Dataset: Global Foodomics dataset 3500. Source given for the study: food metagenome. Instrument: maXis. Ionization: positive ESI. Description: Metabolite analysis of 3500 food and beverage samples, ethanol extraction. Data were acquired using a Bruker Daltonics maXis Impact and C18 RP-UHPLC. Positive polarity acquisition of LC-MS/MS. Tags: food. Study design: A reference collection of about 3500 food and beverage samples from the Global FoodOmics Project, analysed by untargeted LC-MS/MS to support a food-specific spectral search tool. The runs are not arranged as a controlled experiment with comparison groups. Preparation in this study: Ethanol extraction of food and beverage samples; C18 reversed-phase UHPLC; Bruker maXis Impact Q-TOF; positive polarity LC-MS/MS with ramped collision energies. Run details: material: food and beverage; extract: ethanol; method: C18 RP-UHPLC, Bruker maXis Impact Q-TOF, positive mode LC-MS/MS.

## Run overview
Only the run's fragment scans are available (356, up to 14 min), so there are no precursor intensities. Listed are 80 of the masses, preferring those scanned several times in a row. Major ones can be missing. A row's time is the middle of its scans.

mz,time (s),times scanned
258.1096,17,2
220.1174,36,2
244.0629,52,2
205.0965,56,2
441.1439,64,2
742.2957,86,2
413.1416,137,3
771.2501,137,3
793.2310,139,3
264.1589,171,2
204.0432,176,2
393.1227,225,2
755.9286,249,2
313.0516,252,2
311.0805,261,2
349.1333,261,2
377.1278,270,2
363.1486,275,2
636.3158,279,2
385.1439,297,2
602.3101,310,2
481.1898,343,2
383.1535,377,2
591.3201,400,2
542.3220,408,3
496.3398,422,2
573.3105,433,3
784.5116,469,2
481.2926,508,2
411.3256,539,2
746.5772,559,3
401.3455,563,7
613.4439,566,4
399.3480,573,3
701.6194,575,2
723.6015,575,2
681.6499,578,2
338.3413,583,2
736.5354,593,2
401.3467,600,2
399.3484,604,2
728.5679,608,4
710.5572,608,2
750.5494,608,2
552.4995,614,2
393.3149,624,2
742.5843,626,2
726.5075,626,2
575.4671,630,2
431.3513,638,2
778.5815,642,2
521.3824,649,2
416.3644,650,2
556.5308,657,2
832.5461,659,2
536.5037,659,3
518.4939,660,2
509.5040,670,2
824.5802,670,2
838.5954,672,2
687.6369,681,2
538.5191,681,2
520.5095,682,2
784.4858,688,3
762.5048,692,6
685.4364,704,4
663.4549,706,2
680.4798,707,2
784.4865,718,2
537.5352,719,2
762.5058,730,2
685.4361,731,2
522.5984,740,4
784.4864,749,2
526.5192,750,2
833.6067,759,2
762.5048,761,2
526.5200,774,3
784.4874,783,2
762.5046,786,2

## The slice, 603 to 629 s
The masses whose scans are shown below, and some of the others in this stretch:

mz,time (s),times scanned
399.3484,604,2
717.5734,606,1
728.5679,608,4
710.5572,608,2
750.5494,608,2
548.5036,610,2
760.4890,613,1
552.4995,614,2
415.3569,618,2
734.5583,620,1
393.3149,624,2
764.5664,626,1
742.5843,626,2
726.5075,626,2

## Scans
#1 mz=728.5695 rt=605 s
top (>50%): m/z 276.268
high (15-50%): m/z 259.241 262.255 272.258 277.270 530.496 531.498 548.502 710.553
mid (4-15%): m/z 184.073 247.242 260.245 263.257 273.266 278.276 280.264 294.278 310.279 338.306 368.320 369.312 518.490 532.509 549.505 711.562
Lipid HexCer 35:2;O3 (C41H77NO9, [M+H]+); chains and positions are not fixed.
Peak formulas, by exact mass: 247.242: C18H31+; 259.241: C19H31+; 272.258: C16H34NO2+; 276.268: C19H34N+; 280.264: C18H34NO+; 294.278: C19H36NO+; 338.306: C21H40NO2+; 369.312: C26H41O+; 518.490: C34H64NO2+; 531.498: C32H67O5+; 532.509: C35H66NO2+; 548.502: C35H66NO3+; 710.553: C41H76NO8+

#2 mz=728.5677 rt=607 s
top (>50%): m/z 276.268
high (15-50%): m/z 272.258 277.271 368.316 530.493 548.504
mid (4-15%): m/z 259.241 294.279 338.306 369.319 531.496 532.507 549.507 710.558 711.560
Lipid HexCer 35:2;O3 (C41H77NO9, [M+H]+); chains and positions are not fixed.
Peak formulas, by exact mass: 259.241: C19H31+; 272.258: C16H34NO2+; 276.268: C19H34N+; 294.279: C19H36NO+; 338.306: C21H40NO2+; 368.316: C22H42NO3+; 530.493: C35H64NO2+; 532.507: C35H66NO2+; 548.504: C35H66NO3+

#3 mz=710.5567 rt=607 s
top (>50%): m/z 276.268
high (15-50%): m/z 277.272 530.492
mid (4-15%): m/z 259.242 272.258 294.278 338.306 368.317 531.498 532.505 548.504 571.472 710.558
Comes out with scan 1, and the two masses fit one molecule, C41H77NO9, as [M+H]+ there and [M+H-H2O]+ here. So this ion is probably C41H76NO8+.
Peak formulas, by exact mass: 259.242: C19H31+; 272.258: C16H34NO2+; 276.268: C19H34N+; 294.278: C19H36NO+; 338.306: C21H40NO2+; 368.317: C22H42NO3+; 530.492: C35H64NO2+; 532.505: C35H66NO2+; 548.504: C35H66NO3+; 710.558: precursor

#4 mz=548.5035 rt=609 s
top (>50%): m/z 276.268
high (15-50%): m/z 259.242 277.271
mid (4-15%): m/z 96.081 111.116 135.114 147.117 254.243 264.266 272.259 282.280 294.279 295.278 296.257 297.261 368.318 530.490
Composition C35H66NO3+; not identified further. Class: Sphingolipids.
Peak formulas, by exact mass: 96.081: C6H10N+; 111.116: C8H15+; 147.117: C11H15+; 259.242: C19H31+; 272.259: C16H34NO2+; 276.268: C19H34N+; 294.279: C19H36NO+; 296.257: C18H34NO2+; 530.490: C35H64NO2+

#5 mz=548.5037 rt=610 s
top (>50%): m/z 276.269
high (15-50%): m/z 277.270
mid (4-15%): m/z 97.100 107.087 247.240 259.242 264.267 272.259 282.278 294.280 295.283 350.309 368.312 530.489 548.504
Ion formula probably C35H66NO3+. This spectrum alone may not be enough to confirm it.
Peak formulas, by exact mass: 97.100: C7H13+; 259.242: C19H31+; 264.267: C18H34N+; 276.269: C19H34N+; 282.278: C18H36NO+; 530.489: C35H64NO2+; 548.504: precursor

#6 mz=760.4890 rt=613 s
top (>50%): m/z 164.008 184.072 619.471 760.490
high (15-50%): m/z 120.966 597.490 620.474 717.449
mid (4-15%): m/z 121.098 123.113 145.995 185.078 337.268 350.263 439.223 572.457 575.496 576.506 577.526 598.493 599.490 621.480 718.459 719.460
Composition C41H72NNaO8P+; not identified further. Class: Glycerophospholipids.
Peak formulas, by exact mass: 164.008: C2H8NNaO4P+; 337.268: C19H38NaO3+; 439.223: C23H36O6P+; 620.474: C35H68NNaO4P+; 760.490: precursor

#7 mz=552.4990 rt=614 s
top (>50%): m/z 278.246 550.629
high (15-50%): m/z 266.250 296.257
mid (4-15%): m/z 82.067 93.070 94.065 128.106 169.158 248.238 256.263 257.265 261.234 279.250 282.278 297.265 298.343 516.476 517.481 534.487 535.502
Ion formula probably C34H66NO4+. This ion alone may not settle the call.

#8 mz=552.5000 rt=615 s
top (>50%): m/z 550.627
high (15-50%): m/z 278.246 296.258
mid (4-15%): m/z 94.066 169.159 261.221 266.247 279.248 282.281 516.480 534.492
By mass alone: 169.159 C11H21O+, 94.066 C6H8N+.

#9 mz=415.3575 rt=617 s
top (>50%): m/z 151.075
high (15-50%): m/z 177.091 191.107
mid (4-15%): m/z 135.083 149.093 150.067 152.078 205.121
Ion formula probably C28H47O2+. Class: Prenol lipids.
Peak formulas, by exact mass: 151.075: C9H11O2+; 177.091: C11H13O2+; 205.121: C13H17O2+
Ranked candidates for C28H46O2 [M+H]+: CC(C)=CCCC(C)CCCC(C)CCCC1(C)CCc2cc(O)c(C)c(C)c2O1 (0.28); CC(C)=CCCC(C)CCCC(C)CCCC1(C)CCc2c(C)c(O)cc(C)c2O1 (0.13); something else (0.59)

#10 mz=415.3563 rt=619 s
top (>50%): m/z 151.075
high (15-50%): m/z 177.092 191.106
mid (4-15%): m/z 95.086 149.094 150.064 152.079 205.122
Ion formula probably C28H47O2+. Class: Prenol lipids.
Peak formulas, by exact mass: 95.086: C7H11+; 151.075: C9H11O2+; 191.106: C12H15O2+; 205.122: C13H17O2+
Ranked candidates for C28H46O2 [M+H]+: CC(C)=CCCC(C)CCCC(C)CCCC1(C)CCc2cc(O)c(C)c(C)c2O1 (0.28); CC(C)=CCCC(C)CCCC(C)CCCC1(C)CCc2c(C)c(O)cc(C)c2O1 (0.13); something else (0.59)

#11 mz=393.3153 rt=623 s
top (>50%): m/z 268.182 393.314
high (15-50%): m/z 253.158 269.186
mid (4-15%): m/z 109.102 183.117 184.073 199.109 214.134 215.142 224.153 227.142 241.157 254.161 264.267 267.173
Formula candidates: C28H41O+, score 0.70. If C28H41O+: fragment formulas: 267.173 C19H23O+, 253.158 C18H21O+, 241.157 C17H21O+, 227.142 C16H19O+, 215.142 C15H19O+.

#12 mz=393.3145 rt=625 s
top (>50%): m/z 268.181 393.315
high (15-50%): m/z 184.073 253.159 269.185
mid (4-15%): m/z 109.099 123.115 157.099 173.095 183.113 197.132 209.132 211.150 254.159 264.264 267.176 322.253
Ion formula probably C28H41O+. May be an in-source fragment.
Peak formulas, by exact mass: 173.095: C12H13O+; 197.132: C15H17+; 209.132: C16H17+; 253.159: C18H21O+; 268.181: C19H24O+•; 393.315: precursor

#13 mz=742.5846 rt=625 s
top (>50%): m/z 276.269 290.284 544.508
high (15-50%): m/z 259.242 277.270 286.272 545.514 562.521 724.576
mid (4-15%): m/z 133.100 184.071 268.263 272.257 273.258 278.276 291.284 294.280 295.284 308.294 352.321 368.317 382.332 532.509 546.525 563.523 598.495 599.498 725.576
Ion C42H80NO9+, likely [M+H]+ of C42H79NO9; structure open.
Peak formulas, by exact mass: 133.100: C10H13+; 259.242: C19H31+; 268.263: C17H34NO+; 272.257: C16H34NO2+; 273.258: C20H33+; 276.269: C19H34N+; 286.272: C17H36NO2+; 290.284: C20H36N+; 308.294: C20H38NO+; 352.321: C22H42NO2+; 382.332: C23H44NO3+; 532.509: C35H66NO2+; 544.508: C36H66NO2+; 546.525: C36H68NO2+; 598.495: C39H66O4+•

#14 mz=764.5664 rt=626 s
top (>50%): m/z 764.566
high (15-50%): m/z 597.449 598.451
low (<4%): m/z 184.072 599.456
Appears at about the same time as scan 13, and together they fit one molecule, C42H79NO9, as [M+H]+ there and [M+Na]+ here. That would make the ion C42H79NNaO9+.

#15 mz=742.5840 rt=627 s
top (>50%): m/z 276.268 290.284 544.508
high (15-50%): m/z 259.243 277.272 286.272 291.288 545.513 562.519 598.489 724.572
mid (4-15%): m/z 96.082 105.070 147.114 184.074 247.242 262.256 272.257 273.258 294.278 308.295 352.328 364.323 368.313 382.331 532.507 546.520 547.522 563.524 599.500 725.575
Ion C42H80NO9+, likely [M+H]+ of C42H79NO9; structure open.
Peak formulas, by exact mass: 105.070: C8H9+; 247.242: C18H31+; 272.257: C16H34NO2+; 276.268: C19H34N+; 286.272: C17H36NO2+; 290.284: C20H36N+; 294.278: C19H36NO+; 308.295: C20H38NO+; 368.313: C22H42NO3+; 382.331: C23H44NO3+; 532.507: C35H66NO2+; 544.508: C36H66NO2+; 546.520: C36H68NO2+; 547.522: C40H67+; 562.519: C36H68NO3+; 599.500: C39H67O4+; 724.572: C42H78NO8+

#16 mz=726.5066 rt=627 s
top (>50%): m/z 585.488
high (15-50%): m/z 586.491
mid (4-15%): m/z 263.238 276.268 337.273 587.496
Fragments are those of a phosphatidylethanolamine. Mass fits PE 35:4, C40H72NO8P, as [M+H]+.
Peak formulas, by exact mass: 276.268: C19H34N+; 337.273: C21H37O3+; 585.488: C38H65O4+

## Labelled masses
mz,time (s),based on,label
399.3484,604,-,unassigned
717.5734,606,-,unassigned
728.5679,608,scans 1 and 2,"HexCer 35:2;O3, C41H77NO9 [M+H]+"
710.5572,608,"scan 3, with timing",probably [M+H-H2O]+ of the molecule that gives 728.5679 (HexCer 35:2;O3)
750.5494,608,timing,probably [M+Na]+ of the molecule that gives 728.5679 (HexCer 35:2;O3)
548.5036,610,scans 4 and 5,C35H66NO3+
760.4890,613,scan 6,C41H72NNaO8P+
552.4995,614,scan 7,tentatively C34H66NO4+
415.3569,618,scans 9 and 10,tentatively C28H47O2+
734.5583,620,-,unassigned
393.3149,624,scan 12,tentatively C28H41O+
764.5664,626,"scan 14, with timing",probably [M+Na]+ of the molecule that gives 742.5843 (C42H79NO9)
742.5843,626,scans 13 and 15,probably C42H79NO9 [M+H]+
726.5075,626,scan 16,"PE 35:4, C40H72NO8P [M+H]+"

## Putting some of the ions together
- At 608 s, 3 masses probably come from one molecule, HexCer 35:2;O3 (C41H77NO9): 728.5679 [M+H]+, 750.5494 [M+Na]+ and 710.5572 [M+H-H2O]+.
- At 626 s, 2 masses probably come from one molecule, C42H79NO9: 742.5843 [M+H]+ and 764.5664 [M+Na]+.